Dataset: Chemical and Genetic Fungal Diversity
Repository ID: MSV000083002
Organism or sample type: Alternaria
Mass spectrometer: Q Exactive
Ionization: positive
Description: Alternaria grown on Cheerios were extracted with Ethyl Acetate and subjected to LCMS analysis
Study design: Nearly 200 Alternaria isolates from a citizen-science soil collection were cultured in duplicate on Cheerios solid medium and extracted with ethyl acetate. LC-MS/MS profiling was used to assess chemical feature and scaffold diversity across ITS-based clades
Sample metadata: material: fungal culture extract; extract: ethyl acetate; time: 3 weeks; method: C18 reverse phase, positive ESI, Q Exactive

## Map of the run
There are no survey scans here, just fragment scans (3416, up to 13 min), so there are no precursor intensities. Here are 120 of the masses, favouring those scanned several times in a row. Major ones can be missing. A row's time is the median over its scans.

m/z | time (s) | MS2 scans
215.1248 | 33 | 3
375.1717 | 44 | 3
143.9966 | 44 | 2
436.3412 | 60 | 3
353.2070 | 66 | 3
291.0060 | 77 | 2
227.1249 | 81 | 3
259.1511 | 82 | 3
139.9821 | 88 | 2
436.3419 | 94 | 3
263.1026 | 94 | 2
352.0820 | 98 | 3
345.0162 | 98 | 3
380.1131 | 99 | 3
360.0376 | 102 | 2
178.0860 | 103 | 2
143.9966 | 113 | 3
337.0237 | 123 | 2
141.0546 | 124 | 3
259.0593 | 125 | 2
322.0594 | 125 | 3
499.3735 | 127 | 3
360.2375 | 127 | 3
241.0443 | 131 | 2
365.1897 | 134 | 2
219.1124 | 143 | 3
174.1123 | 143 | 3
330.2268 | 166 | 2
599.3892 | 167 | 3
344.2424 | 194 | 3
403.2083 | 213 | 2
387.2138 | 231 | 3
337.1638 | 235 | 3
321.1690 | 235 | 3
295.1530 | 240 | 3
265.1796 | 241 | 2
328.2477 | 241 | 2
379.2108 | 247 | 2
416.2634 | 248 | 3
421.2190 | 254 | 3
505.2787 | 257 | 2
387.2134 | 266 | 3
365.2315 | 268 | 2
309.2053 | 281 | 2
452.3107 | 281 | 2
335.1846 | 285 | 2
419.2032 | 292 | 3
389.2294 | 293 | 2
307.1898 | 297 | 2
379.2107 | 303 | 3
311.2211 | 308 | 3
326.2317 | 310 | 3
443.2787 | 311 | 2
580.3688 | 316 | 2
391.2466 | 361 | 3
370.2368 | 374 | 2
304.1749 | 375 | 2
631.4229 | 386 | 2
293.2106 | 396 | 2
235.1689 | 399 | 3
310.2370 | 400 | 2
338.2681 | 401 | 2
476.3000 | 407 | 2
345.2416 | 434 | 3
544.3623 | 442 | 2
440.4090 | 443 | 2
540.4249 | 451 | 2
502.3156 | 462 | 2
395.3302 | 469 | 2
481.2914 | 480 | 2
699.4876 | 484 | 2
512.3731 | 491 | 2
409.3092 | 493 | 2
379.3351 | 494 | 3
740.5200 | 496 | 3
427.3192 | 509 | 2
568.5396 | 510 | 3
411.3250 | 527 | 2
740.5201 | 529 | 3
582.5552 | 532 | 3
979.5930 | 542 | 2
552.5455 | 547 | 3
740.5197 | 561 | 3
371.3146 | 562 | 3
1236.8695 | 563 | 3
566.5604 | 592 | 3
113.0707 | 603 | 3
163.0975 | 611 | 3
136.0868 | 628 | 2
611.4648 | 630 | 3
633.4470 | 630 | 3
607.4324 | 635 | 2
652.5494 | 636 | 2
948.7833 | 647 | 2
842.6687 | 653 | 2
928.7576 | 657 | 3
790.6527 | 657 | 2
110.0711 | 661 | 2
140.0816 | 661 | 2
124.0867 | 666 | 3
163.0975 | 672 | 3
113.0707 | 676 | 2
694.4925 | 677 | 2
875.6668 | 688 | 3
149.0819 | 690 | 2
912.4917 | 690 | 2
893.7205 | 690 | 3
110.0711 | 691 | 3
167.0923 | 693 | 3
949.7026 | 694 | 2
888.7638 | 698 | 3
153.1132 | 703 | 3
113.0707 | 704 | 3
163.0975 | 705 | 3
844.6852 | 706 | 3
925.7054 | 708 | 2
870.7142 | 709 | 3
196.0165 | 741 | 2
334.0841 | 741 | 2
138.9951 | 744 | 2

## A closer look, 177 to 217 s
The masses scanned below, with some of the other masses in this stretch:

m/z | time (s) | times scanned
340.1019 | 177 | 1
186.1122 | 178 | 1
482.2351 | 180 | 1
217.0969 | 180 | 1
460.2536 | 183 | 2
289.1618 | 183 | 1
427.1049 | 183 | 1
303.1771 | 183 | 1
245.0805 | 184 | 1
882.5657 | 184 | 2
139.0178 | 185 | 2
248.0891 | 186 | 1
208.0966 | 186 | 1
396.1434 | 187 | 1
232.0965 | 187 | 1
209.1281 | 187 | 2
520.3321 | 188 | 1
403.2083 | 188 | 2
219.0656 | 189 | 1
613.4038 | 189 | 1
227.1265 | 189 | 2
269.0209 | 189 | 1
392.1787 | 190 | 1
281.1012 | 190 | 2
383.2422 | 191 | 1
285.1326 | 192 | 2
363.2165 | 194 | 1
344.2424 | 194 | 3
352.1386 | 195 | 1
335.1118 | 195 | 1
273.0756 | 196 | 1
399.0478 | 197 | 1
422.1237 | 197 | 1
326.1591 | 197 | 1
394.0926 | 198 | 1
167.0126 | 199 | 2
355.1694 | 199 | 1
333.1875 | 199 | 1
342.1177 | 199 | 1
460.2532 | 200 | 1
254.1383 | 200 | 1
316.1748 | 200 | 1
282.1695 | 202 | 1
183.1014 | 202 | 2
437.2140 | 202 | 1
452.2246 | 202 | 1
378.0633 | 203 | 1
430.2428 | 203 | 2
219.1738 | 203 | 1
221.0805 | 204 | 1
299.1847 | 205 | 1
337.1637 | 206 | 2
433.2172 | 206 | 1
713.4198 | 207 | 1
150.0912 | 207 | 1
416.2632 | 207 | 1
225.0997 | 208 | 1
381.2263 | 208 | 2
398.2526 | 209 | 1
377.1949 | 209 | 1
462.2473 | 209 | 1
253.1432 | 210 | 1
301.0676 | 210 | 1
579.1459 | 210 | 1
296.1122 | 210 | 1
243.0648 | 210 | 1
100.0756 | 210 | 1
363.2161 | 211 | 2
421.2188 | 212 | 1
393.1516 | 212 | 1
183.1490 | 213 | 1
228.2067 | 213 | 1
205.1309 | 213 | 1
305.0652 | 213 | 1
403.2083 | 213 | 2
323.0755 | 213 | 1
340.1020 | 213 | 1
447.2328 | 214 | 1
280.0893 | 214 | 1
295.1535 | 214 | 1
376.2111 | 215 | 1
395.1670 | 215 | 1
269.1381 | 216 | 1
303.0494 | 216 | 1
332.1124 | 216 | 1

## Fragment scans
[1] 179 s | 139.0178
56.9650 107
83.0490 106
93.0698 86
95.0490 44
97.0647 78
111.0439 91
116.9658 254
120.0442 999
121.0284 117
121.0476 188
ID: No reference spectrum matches. No confident formula.

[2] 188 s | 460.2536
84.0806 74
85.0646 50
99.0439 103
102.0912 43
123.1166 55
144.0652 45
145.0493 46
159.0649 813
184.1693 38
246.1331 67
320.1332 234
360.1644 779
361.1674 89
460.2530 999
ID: Likely formula C22H37NO9 ([M+H]+, ion C22H38NO9+). (p = 0.80).
Peaks:
- 84.0806: C5H10N+
- 85.0646: C5H9O+
- 99.0439: C5H7O2+
- 102.0912: C5H12NO+
- 123.1166: C9H15+
- 144.0652: C6H10NO3+
- 145.0493: C6H9O4+
- 159.0649: C7H11O4+
- 184.1693: C11H22NO+
- 246.1331: C11H20NO5+
- 320.1332: C13H22NO8+
- 360.1644: C16H26NO8+
- 460.2530: C22H38NO9+ (precursor)
Ranked candidates for C22H37NO9 [M+H]+:
- COC(=O)CCC(=O)OCCOC(=O)CCC(=O)OCCN1C(C)(C)CC(O)CC1(C)C (in silico), p=0.18
- other, p=0.82

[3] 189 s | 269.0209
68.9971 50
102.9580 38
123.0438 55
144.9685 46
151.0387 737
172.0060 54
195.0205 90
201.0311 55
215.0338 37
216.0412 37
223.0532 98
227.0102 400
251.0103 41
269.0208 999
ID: Likely formula C12H9ClO5 ([M+H]+, ion C12H10ClO5+). (p = 0.95).
Peaks:
- 68.9971: C3HO2+
- 102.9580: C3ClO2+
- 123.0438: C7H7O2+
- 144.9685: C5H2ClO3+
- 151.0387: C8H7O3+
- 195.0205: C10H8ClO2+ (C2H2O3 lost)
- 215.0338: C12H7O4+
- 227.0102: C10H8ClO4+ (C2H2O lost)
- 251.0103: C12H8ClO4+ (H2O lost)
- 269.0208: C12H10ClO5+ (precursor)

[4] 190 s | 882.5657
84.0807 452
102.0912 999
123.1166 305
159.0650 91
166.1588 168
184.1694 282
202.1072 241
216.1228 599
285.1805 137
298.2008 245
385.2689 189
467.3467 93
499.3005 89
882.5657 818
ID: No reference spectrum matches. No confident formula. Low-mass fragments fit 166.1588 C11H20N+, 159.0650 C7H11O4+, 123.1166 C9H15+, 102.0912 C5H12NO+, 84.0807 C5H10N+.

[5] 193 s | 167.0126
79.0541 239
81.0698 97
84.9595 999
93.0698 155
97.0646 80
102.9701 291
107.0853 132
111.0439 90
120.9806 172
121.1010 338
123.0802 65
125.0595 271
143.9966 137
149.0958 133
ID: Likely inorganic or metal-containing ion. A better scan would help confirm this. (p = 0.78)

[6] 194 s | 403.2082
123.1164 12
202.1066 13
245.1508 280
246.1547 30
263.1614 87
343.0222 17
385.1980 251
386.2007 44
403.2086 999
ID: Likely formula C21H32O6 ([M+Na]+, ion C21H32NaO6+). (p = 0.74).
Peaks:
- 123.1164: C9H15+
- 245.1508: C14H22NaO2+
- 263.1614: C14H24NaO3+
- 385.1980: C21H30NaO5+ (H2O lost)
- 403.2086: C21H32NaO6+ (precursor)

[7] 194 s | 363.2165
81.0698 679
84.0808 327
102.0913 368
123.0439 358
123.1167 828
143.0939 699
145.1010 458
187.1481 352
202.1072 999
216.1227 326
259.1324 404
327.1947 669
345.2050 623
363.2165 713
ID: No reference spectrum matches. No confident formula. Losses from the precursor: H2O to 345.2050, 2 H2O to 327.1947. Low-mass fragments fit 145.1010 C11H13+, 123.1167 C9H15+, 123.0439 C7H7O2+, 102.0913 C5H12NO+, 84.0808 C5H10N+, 81.0698 C6H9+.

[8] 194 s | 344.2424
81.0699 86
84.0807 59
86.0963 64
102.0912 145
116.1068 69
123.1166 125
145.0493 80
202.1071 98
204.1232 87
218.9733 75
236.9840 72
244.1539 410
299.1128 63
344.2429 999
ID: Likely formula C18H33NO5 ([M+H]+, ion C18H34NO5+). (p = 0.74).
Peaks:
- 81.0699: C6H9+
- 84.0807: C5H10N+
- 86.0963: C5H12N+
- 102.0912: C5H12NO+
- 116.1068: C6H14NO+
- 123.1166: C9H15+
- 145.0493: C6H9O4+
- 202.1071: C9H16NO4+
- 204.1232: C9H18NO4+
- 244.1539: C12H22NO4+
- 344.2429: C18H34NO5+ (precursor)

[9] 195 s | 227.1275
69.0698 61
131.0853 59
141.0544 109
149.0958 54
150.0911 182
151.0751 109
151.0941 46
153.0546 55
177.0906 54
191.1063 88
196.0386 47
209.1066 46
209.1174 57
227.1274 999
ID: Likely formula C12H18O4 ([M+H]+, ion C12H19O4+). (p = 0.93).
Peaks:
- 69.0698: C5H9+
- 131.0853: C10H11+
- 141.0544: C7H9O3+ (C5H10O lost)
- 149.0958: C10H13O+ (C2H6O3 lost)
- 151.0751: C9H11O2+ (C3H8O2 lost)
- 153.0546: C8H9O3+ (C4H10O lost)
- 177.0906: C11H13O2+
- 191.1063: C12H15O2+ (2 H2O lost)
- 209.1174: C12H17O3+ (H2O lost)
- 227.1274: C12H19O4+ (precursor)

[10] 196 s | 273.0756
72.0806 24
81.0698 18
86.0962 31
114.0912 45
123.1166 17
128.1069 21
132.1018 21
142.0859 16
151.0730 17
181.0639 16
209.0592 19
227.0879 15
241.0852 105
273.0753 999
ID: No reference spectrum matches. No confident formula. Losses from the precursor: CH2O2 + H2O to 209.0592. Low-mass fragments fit 142.0859 C7H12NO2+, 132.1018 C6H14NO2+, 128.1069 C7H14NO+, 114.0912 C6H12NO+, 86.0962 C5H12N+, 72.0806 C4H10N+.

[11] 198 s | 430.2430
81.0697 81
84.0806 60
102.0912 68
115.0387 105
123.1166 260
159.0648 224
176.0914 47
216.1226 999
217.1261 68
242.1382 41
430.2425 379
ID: [M+H]+ of C21H35NO8, probably COC(=O)CCC(=O)OCCN1C(C)(C)CC(OC(=O)CCC(=O)OC)CC1(C)C. (p = 0.78). Class: Carboxylic acids and derivatives.
Peaks:
- 81.0697: C6H9+
- 84.0806: C5H10N+ tetrahydropyridinium (piperidine type)
- 102.0912: C5H12NO+
- 115.0387: C5H7O3+ (*C(=O)CCC(=O)OC)
- 123.1166: C9H15+
- 159.0648: C7H11O4+ (*CCOC(=O)CCC(=O)OC)
- 176.0914: C7H14NO4+
- 216.1226: C10H18NO4+
- 242.1382: C12H20NO4+
- 430.2425: C21H36NO8+ (precursor)
Ranked candidates for C21H35NO8 [M+H]+:
- COC(=O)CCC(=O)OCCN1C(C)(C)CC(OC(=O)CCC(=O)OC)CC1(C)C, p=0.78
- other, p=0.22

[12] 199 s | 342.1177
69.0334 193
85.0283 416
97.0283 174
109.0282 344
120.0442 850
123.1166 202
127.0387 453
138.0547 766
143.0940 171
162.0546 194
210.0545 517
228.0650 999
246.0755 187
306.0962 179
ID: Likely formula C15H19NO8 ([M+H]+, ion C15H20NO8+). (p = 1.00). Class: Benzene and substituted derivatives.
Peaks:
- 69.0334: C4H5O+
- 85.0283: C4H5O2+
- 97.0283: C5H5O2+
- 109.0282: C6H5O2+
- 120.0442: C7H6NO+
- 123.1166: C9H15+
- 127.0387: C6H7O3+
- 138.0547: C7H8NO2+
- 162.0546: C9H8NO2+
- 210.0545: C13H8NO2+
- 228.0650: C13H10NO3+
- 246.0755: C13H12NO4+
- 306.0962: C15H16NO6+ (2 H2O lost)
Ranked candidates for C15H19NO8 [M+H]+:
- CC(=O)OCC1OC(Nc2ccccc2C(=O)O)C(O)C(O)C1O (in silico), p=0.18
- other, p=0.82

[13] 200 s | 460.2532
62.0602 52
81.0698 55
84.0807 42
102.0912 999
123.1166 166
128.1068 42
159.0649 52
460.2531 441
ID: Ion formula probably C22H38NO9+. A better scan would help confirm this. (p = 0.77).
Peaks:
- 62.0602: C2H8NO+
- 81.0698: C6H9+
- 84.0807: C5H10N+
- 102.0912: C5H12NO+
- 123.1166: C9H15+
- 128.1068: C7H14NO+
- 159.0649: C7H11O4+
- 460.2531: C22H38NO9+ (precursor)

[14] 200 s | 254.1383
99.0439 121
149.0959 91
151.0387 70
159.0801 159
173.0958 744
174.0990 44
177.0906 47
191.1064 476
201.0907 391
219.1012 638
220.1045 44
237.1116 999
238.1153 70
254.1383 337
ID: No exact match. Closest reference: Ambrosic acid, C=C(C(=O)O)C1CC2(C)C(=O)CCC23OC1CC3C ([M+NH4]+ 282.1700), shifted by -28.0313 (-C2H4). (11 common, 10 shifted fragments) Formula C13H16O4, [M+NH4]+. Treat the relationship as a lead only.
Peaks:
- 99.0439: C5H7O2+
- 149.0959: C10H13O+
- 159.0801: C11H11O+
- 173.0958: C12H13O+
- 177.0906: C11H13O2+ (C2H7NO2 lost)
- 191.1064: C12H15O2+ (CH5NO2 lost)
- 201.0907: C13H13O2+ (2 H2O + NH3 lost)
- 219.1012: C13H15O3+ (H2O + NH3 lost)
- 237.1116: C13H17O4+ (NH3 lost)
- 254.1383: C13H20NO4+ (precursor)

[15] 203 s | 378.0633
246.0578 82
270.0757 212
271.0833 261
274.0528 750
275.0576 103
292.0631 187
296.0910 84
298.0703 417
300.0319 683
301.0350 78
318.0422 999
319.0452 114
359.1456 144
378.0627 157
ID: Ion formula probably C17H16NO7S+. (p = 0.56).
Peaks:
- 246.0578: C13H12NO2S+
- 270.0757: C15H12NO4+
- 271.0833: C15H13NO4+•
- 274.0528: C14H12NO3S+
- 292.0631: C14H14NO4S+ (C3H2O3 lost)
- 296.0910: C17H14NO4+ (H2O3S lost)
- 298.0703: C16H12NO5+ (CH4O2S lost)
- 300.0319: C15H10NO4S+ (C2H6O3 lost)
- 318.0422: C15H12NO5S+ (C2H4O2 lost)
- 378.0627: C17H16NO7S+ (precursor)

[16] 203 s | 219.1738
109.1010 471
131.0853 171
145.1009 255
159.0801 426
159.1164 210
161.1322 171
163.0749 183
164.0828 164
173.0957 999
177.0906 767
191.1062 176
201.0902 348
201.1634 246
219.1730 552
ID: Composition C15H23O+; not identified further.

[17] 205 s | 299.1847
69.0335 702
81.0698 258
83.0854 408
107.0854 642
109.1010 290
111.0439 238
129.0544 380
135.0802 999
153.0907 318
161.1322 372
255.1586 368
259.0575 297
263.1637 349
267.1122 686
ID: Composition C16H27O5+; not identified further. (p = 0.99).
Peaks:
- 69.0335: C4H5O+
- 81.0698: C6H9+
- 83.0854: C6H11+
- 107.0854: C8H11+
- 109.1010: C8H13+
- 111.0439: C6H7O2+
- 129.0544: C6H9O3+
- 135.0802: C9H11O+
- 153.0907: C9H13O2+
- 161.1322: C12H17+
- 255.1586: C14H23O4+ (C2H4O lost)
- 263.1637: C16H23O3+ (2 H2O lost)
Ranked candidates for C16H26O5 [M+H]+:
- Artemether, COC1OC2OC3(C)CCC4C(C)CCC(C1C)C24OO3, p=0.06
- CCC(C)C1OC2(C=CC1C)CC(O)CC(CC(=O)O)O2, p=0.04
- other, p=0.90

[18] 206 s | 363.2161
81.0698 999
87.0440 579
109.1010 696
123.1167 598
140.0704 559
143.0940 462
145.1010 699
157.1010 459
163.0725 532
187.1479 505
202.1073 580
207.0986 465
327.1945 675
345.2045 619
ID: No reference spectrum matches. No confident formula. Losses from the precursor: H2O to 345.2045, 2 H2O to 327.1945. Low-mass fragments fit 157.1010 C12H13+, 145.1010 C11H13+, 140.0704 C7H10NO2+, 123.1167 C9H15+, 109.1010 C8H13+, 87.0440 C4H7O2+, 81.0698 C6H9+.

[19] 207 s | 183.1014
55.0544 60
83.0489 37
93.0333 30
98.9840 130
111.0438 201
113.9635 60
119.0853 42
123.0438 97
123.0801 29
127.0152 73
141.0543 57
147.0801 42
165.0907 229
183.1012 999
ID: Likely formula C10H14O3 ([M+H]+, ion C10H15O3+). (p = 0.93).
Peaks:
- 55.0544: C4H7+
- 83.0489: C5H7O+
- 93.0333: C6H5O+ (C4H10O2 lost)
- 111.0438: C6H7O2+ (C4H8O lost)
- 119.0853: C9H11+ (CH2O2 + H2O lost)
- 123.0438: C7H7O2+ (C3H8O lost)
- 123.0801: C8H11O+ (C2H4O2 lost)
- 141.0543: C7H9O3+ (C3H6 lost)
- 147.0801: C10H11O+ (2 H2O lost)
- 165.0907: C10H13O2+ (H2O lost)
- 183.1012: C10H15O3+ (precursor)

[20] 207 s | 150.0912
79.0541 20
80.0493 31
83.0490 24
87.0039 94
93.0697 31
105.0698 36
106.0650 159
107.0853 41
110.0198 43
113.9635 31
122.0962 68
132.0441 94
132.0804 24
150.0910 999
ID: Composition C9H12NO+; not identified further. (p = 0.97).
Peaks:
- 79.0541: C6H7+ (C3H5NO lost)
- 80.0493: C5H6N+ (C4H6O lost)
- 83.0490: C5H7O+ (C4H5N lost)
- 93.0697: C7H9+ (C2H3NO lost)
- 105.0698: C8H9+ (CH3NO lost)
- 106.0650: C7H8N+ (C2H4O lost)
- 107.0853: C8H11+ (HNCO lost)
- 122.0962: C8H12N+ (CO lost)
- 132.0804: C9H10N+ (H2O lost)
- 150.0910: C9H12NO+ (precursor)

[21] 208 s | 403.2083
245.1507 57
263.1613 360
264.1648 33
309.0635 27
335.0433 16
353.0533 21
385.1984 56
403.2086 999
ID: Likely formula C21H32O6 ([M+Na]+, ion C21H32NaO6+). (p = 0.96).
Peaks:
- 245.1507: C14H22NaO2+
- 263.1613: C14H24NaO3+
- 385.1984: C21H30NaO5+ (H2O lost)
- 403.2086: C21H32NaO6+ (precursor)

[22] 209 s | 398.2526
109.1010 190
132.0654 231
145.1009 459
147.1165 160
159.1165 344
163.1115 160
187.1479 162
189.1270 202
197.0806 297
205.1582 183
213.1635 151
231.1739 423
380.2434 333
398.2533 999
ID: Appears at about the same time as scan 21, and the two masses fit one molecule, C21H32O6, as [M+Na]+ there and [M+NH4]+ here. The ion is then C21H36NO6+.
Peaks:
- 109.1010: C8H13+
- 132.0654: C5H10NO3+
- 145.1009: C11H13+
- 147.1165: C11H15+
- 159.1165: C12H15+
- 163.1115: C11H15O+
- 187.1479: C14H19+
- 189.1270: C13H17O+
- 197.0806: C10H13O4+
- 205.1582: C14H21O+
- 213.1635: C16H21+
- 231.1739: C16H23O+
- 380.2434: C21H34NO5+ (H2O lost)
- 398.2533: C21H36NO6+ (precursor)

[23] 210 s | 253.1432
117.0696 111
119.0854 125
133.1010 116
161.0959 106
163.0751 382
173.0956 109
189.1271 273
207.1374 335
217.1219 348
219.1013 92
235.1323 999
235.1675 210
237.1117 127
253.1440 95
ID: Likely formula C14H20O4 ([M+H]+, ion C14H21O4+). (p = 0.95).
Peaks:
- 117.0696: C9H9+
- 119.0854: C9H11+
- 133.1010: C10H13+
- 161.0959: C11H13O+ (C3H8O3 lost)
- 163.0751: C10H11O2+ (C4H10O2 lost)
- 173.0956: C12H13O+
- 189.1271: C13H17O+ (CH2O2 + H2O lost)
- 207.1374: C13H19O2+ (CH2O2 lost)
- 217.1219: C14H17O2+ (2 H2O lost)
- 219.1013: C13H15O3+
- 235.1323: C14H19O3+ (H2O lost)
- 237.1117: C13H17O4+ (CH4 lost)
- 253.1440: C14H21O4+ (precursor)

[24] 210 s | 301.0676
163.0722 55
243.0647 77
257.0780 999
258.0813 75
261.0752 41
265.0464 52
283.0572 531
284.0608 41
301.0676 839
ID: Likely formula C14H14O6 ([M+Na]+, ion C14H14NaO6+). (p = 0.97).
Peaks:
- 243.0647: C14H11O4+
- 257.0780: C13H14NaO4+ (CO2 lost)
- 261.0752: C14H13O5+ (HNaO lost)
- 283.0572: C14H12NaO5+ (H2O lost)
- 301.0676: C14H14NaO6+ (precursor)
Ranked candidates for C14H14O6 [M+Na]+:
- Alternarienonic acid, COc1cc(O)c(C(=O)O)c(C2=C(C)CC(O)C2=O)c1, p=0.12
- COc1cc(O)c2c(c1)C(C(=O)O)=C(C)CC(O)C2=O, p=0.03
- other, p=0.85

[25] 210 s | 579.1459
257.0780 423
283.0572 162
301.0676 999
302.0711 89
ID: Elutes with scan 24, and together they fit one molecule, C14H14O6, as [M+Na]+ there and [2M+Na]+ here. That would make the ion C28H28NaO12+.
Peaks:
- 257.0780: C13H14NaO4+
- 283.0572: C14H12NaO5+
- 301.0676: C14H14NaO6+

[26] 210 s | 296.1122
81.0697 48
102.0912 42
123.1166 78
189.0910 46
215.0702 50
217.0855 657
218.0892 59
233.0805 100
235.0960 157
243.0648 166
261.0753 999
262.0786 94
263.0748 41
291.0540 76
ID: Comes out with scan 24, and together they fit one molecule, C14H14O6, as [M+Na]+ there and [M+NH4]+ here. The ion is then C14H18NO6+.
Peaks:
- 81.0697: C6H9+
- 123.1166: C9H15+
- 189.0910: C12H13O2+
- 215.0702: C13H11O3+
- 217.0855: C13H13O3+ (CH5NO3 lost)
- 233.0805: C13H13O4+ (CH5NO2 lost)
- 235.0960: C13H15O4+ (CH3NO2 lost)
- 243.0648: C14H11O4+ (2 H2O + NH3 lost)
- 261.0753: C14H13O5+ (H2O + NH3 lost)

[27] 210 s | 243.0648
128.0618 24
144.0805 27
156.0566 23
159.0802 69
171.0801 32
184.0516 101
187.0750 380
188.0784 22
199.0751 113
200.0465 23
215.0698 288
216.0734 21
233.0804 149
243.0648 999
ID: Composition C14H11O4+; not identified further. (p = 1.00).
Peaks:
- 159.0802: C11H11O+ (C3O3 lost)
- 171.0801: C12H11O+ (C2O3 lost)
- 184.0516: C12H8O2+•
- 187.0750: C12H11O2+ (C2O2 lost)
- 199.0751: C13H11O2+ (CO2 lost)
- 215.0698: C13H11O3+ (CO lost)
- 243.0648: C14H11O4+ (precursor)

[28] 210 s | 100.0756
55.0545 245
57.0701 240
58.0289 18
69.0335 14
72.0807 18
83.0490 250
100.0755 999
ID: Composition C5H10NO+; not identified further. (p = 1.00).
Peaks:
- 55.0545: C4H7+ (CH3NO lost)
- 57.0701: C4H9+ (HNCO lost)
- 58.0289: C2H4NO+ (C3H6 lost)
- 69.0335: C4H5O+ (CH5N lost)
- 72.0807: C4H10N+ (CO lost)
- 83.0490: C5H7O+ (NH3 lost)
- 100.0755: C5H10NO+ (precursor)

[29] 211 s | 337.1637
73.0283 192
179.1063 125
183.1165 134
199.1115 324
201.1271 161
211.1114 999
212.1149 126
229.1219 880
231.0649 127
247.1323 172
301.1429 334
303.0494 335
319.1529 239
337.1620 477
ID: Likely formula C18H24O6 ([M+H]+, ion C18H25O6+). (p = 0.97).
Peaks:
- 73.0283: C3H5O2+
- 179.1063: C11H15O2+
- 183.1165: C14H15+
- 199.1115: C14H15O+
- 201.1271: C14H17O+
- 211.1114: C15H15O+
- 229.1219: C15H17O2+
- 247.1323: C15H19O3+ (C3H6O3 lost)
- 301.1429: C18H21O4+ (2 H2O lost)
- 319.1529: C18H23O5+ (H2O lost)
- 337.1620: C18H25O6+ (precursor)

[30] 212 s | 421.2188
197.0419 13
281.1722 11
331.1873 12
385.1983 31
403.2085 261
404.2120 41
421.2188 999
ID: Likely formula C21H34O7 ([M+Na]+, ion C21H34NaO7+). (p = 0.95).
Peaks:
- 197.0419: C7H10NaO5+
- 281.1722: C14H26NaO4+
- 331.1873: C18H28NaO4+ (C3H6O3 lost)
- 403.2085: C21H32NaO6+ (H2O lost)
- 421.2188: C21H34NaO7+ (precursor)

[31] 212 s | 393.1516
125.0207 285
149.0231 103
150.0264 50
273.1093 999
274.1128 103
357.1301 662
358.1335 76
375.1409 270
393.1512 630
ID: Likely formula C18H26O8 ([M+Na]+, ion C18H26NaO8+). (p = 0.98).
Peaks:
- 125.0207: C4H6NaO3+
- 149.0231: C8H5O3+
- 273.1093: C14H18NaO4+
- 375.1409: C18H24NaO7+ (H2O lost)
- 393.1512: C18H26NaO8+ (precursor)

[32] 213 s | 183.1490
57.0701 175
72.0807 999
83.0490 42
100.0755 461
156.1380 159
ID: Composition C10H19N2O+; not identified further. (p = 1.00).
Peaks:
- 57.0701: C4H9+
- 72.0807: C4H10N+
- 83.0490: C5H7O+
- 100.0755: C5H10NO+ (C5H9N lost)
- 156.1380: C9H18NO+ (HCN lost)

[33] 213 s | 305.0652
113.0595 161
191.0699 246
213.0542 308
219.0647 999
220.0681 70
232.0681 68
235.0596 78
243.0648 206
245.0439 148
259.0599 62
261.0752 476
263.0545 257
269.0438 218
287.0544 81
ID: Composition C15H13O7+; not identified further. (p = 1.00).
Peaks:
- 191.0699: C11H11O3+
- 213.0542: C13H9O3+ (C2H4O4 lost)
- 219.0647: C12H11O4+ (C3H2O3 lost)
- 235.0596: C12H11O5+ (C3H2O2 lost)
- 243.0648: C14H11O4+ (CH2O3 lost)
- 245.0439: C13H9O5+ (C2H4O2 lost)
- 259.0599: C14H11O5+ (CH2O2 lost)
- 261.0752: C14H13O5+ (CO2 lost)
- 263.0545: C13H11O6+ (C2H2O lost)
- 269.0438: C15H9O5+ (2 H2O lost)
- 287.0544: C15H11O6+ (H2O lost)

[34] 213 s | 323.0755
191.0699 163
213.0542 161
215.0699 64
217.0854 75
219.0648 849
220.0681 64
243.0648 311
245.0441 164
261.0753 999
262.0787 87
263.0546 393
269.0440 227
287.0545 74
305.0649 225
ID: Likely formula C15H14O8 ([M+H]+, ion C15H15O8+). (p = 0.99).
Peaks:
- 191.0699: C11H11O3+
- 213.0542: C13H9O3+
- 215.0699: C13H11O3+
- 217.0854: C13H13O3+
- 219.0648: C12H11O4+
- 243.0648: C14H11O4+ (CH4O4 lost)
- 245.0441: C13H9O5+ (C2H6O3 lost)
- 261.0753: C14H13O5+ (CH2O3 lost)
- 263.0546: C13H11O6+ (C2H4O2 lost)
- 269.0440: C15H9O5+ (3 H2O lost)
- 287.0545: C15H11O6+ (2 H2O lost)
- 305.0649: C15H13O7+ (H2O lost)
Ranked candidates for C15H14O8 [M+H]+:
- COc1cc(O)c(C(=O)O)c(C2=CC(=O)OC2(C)CC(=O)O)c1, p=0.32
- COc1cc(O)c2c(c1)C1(CC(=O)O)OC(=O)CC1(C)OC2=O, p=0.08
- COc1cc(O)c2c(c1)C(=CC(=O)O)C(C)(CC(=O)O)OC2=O, p=0.06
- other, p=0.54

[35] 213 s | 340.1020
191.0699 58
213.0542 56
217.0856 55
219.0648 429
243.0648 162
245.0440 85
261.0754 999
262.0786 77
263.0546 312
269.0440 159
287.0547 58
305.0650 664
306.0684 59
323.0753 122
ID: Elutes with scan 34, and the two masses fit one molecule, C15H14O8, as [M+H]+ there and [M+NH4]+ here. So this ion is probably C15H18NO8+.
Peaks:
- 191.0699: C11H11O3+
- 213.0542: C13H9O3+
- 217.0856: C13H13O3+
- 219.0648: C12H11O4+
- 243.0648: C14H11O4+
- 245.0440: C13H9O5+
- 261.0754: C14H13O5+ (CH5NO3 lost)
- 263.0546: C13H11O6+ (C2H7NO2 lost)
- 269.0440: C15H9O5+
- 287.0547: C15H11O6+ (2 H2O + NH3 lost)
- 305.0650: C15H13O7+ (H2O + NH3 lost)
- 323.0753: C15H15O8+ (NH3 lost)
Ranked candidates for C15H14O8 [M+NH4]+:
- COc1cc(O)c(C(=O)O)c(C2=CC(=O)OC2(C)CC(=O)O)c1, p=0.30
- COc1cc(O)c2c(c1)C1(CC(=O)O)OC(=O)CC1(C)OC2=O, p=0.16
- COc1cc(O)c2c(c1)C(=CC(=O)O)C(C)(CC(=O)O)OC2=O, p=0.14
- COc1cc(O)c2c(c1)C1(CC(=O)OC1(C)CC(=O)O)OC2=O, p=0.06
- other, p=0.34

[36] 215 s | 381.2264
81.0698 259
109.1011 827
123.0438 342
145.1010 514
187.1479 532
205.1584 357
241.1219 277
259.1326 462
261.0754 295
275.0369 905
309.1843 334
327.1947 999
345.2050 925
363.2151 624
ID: Comes out with scan 21, and the two masses fit one molecule, C21H32O6, as [M+Na]+ there and [M+H]+ here. So this ion is probably C21H33O6+.
Peaks:
- 81.0698: C6H9+
- 109.1011: C8H13+
- 123.0438: C7H7O2+
- 145.1010: C11H13+
- 187.1479: C14H19+
- 205.1584: C14H21O+
- 309.1843: C21H25O2+
- 327.1947: C21H27O3+ (3 H2O lost)
- 345.2050: C21H29O4+ (2 H2O lost)
- 363.2151: C21H31O5+ (H2O lost)

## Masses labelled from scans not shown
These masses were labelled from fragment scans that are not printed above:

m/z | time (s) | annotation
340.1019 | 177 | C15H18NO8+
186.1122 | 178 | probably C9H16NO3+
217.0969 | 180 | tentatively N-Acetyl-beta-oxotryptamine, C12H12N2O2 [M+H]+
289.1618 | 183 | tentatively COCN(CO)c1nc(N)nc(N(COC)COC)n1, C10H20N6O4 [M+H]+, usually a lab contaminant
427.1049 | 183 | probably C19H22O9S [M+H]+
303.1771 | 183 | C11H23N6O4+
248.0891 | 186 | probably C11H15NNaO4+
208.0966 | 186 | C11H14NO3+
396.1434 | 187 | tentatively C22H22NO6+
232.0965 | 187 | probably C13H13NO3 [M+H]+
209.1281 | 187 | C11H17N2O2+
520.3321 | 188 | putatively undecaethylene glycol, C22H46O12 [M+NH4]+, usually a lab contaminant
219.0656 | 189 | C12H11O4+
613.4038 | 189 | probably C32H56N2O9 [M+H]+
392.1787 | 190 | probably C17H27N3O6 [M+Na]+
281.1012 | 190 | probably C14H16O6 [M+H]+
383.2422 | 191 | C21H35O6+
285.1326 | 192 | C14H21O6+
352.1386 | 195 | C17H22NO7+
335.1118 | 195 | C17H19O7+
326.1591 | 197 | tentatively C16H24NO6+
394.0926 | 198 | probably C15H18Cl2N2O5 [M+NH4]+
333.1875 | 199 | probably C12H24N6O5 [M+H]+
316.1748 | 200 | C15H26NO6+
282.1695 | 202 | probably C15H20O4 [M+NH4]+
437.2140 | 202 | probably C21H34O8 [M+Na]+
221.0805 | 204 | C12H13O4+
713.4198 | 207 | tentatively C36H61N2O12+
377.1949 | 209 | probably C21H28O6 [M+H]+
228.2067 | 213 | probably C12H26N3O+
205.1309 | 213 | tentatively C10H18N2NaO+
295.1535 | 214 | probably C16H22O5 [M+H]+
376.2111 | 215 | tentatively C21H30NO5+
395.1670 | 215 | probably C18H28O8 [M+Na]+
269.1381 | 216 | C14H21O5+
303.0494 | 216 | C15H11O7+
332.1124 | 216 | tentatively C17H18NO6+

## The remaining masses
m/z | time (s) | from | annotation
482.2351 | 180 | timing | probably [M+Na]+ of the molecule that gives 460.2536 (C22H37NO9)
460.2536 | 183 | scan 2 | probably C22H37NO9 [M+H]+
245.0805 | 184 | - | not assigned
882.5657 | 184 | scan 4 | not assigned
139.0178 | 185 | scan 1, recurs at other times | not assigned (perhaps background, or a peak's tail)
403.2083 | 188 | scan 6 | probably C21H32O6 [M+Na]+
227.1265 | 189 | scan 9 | probably C12H18O4 [M+H]+
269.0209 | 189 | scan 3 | probably C12H9ClO5 [M+H]+
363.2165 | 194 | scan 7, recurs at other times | not assigned (perhaps background, or a peak's tail)
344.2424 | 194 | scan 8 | probably C18H33NO5 [M+H]+
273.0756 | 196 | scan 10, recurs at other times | not assigned (perhaps background, or a peak's tail)
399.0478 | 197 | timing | probably [M+Na]+ of the molecule that gives 394.0926 (C15H18Cl2N2O5)
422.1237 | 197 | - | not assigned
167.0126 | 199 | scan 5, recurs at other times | probably an inorganic or metal-containing ion (perhaps background, or a peak's tail)
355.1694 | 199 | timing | probably [M+Na]+ of the molecule that gives 333.1875 (C12H24N6O5)
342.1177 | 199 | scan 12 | probably C15H19NO8 [M+H]+
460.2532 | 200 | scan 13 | tentatively C22H38NO9+
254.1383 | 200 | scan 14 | probably C13H16O4 [M+NH4]+
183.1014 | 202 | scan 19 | probably C10H14O3 [M+H]+
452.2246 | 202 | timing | probably [M+Na]+ of the molecule that gives 430.2428 (C21H35NO8), usually a lab contaminant
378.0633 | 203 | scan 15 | tentatively C17H16NO7S+
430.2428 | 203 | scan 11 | likely COC(=O)CCC(=O)OCCN1C(C)(C)CC(OC(=O)CCC(=O)OC)CC1(C)C, C21H35NO8 [M+H]+, usually a lab contaminant
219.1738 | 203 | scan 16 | probably C15H23O+
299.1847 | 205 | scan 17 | C16H27O5+
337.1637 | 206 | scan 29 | probably C18H24O6 [M+H]+
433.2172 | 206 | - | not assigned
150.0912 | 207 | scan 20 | C9H12NO+
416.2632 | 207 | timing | probably [M+NH4]+ of the molecule that gives 421.2188 (C21H34O7)
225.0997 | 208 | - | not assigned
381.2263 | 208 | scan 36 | probably C21H32O6 [M+H]+
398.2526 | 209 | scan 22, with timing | probably [M+NH4]+ of the molecule that gives 381.2263 (C21H32O6)
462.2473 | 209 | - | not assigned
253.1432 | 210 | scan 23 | probably C14H20O4 [M+H]+
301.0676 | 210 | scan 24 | probably C14H14O6 [M+Na]+
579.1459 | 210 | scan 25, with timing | probably [2M+Na]+ of the molecule that gives 301.0676 (C14H14O6)
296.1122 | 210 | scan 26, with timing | probably [M+NH4]+ of the molecule that gives 301.0676 (C14H14O6)
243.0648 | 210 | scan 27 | C14H11O4+
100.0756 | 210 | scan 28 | C5H10NO+
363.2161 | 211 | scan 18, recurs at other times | not assigned (perhaps background, or a peak's tail)
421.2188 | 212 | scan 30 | probably C21H34O7 [M+Na]+
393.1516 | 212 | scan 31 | probably C18H26O8 [M+Na]+
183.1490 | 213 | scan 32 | C10H19N2O+
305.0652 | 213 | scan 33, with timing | probably [M+H-H2O]+ of the molecule that gives 323.0755 (C15H14O8)
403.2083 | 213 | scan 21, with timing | probably [M+Na]+ of the molecule that gives 381.2263 (C21H32O6)
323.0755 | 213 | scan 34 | probably C15H14O8 [M+H]+
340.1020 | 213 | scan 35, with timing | probably [M+NH4]+ of the molecule that gives 323.0755 (C15H14O8)
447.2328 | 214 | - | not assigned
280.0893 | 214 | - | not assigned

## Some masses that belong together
- At 183 s, 2 masses probably come from one molecule, C22H37NO9: 460.2536 [M+H]+ and 482.2351 [M+Na]+.
- At 198 s, 2 masses probably come from one molecule, C15H18Cl2N2O5: 394.0926 [M+NH4]+ and 399.0478 [M+Na]+.
- At 199 s, 2 masses probably come from one molecule, C12H24N6O5: 333.1875 [M+H]+ and 355.1694 [M+Na]+.
- At 203 s, 2 masses probably come from one molecule, likely COC(=O)CCC(=O)OCCN1C(C)(C)CC(OC(=O)CCC(=O)OC)CC1(C)C (C21H35NO8), usually a lab contaminant: 430.2428 [M+H]+ and 452.2246 [M+Na]+.
- At 208 s, 3 masses probably come from one molecule, C21H32O6: 381.2263 [M+H]+, 403.2083 [M+Na]+ and 398.2526 [M+NH4]+.
- At 210 s, 3 masses probably come from one molecule, C14H14O6: 301.0676 [M+Na]+, 296.1122 [M+NH4]+ and 579.1459 [2M+Na]+.
- At 212 s, 2 masses probably come from one molecule, C21H34O7: 421.2188 [M+Na]+ and 416.2632 [M+NH4]+.
- At 213 s, 3 masses probably come from one molecule, C15H14O8: 323.0755 [M+H]+, 340.1020 [M+NH4]+ and 305.0652 [M+H-H2O]+.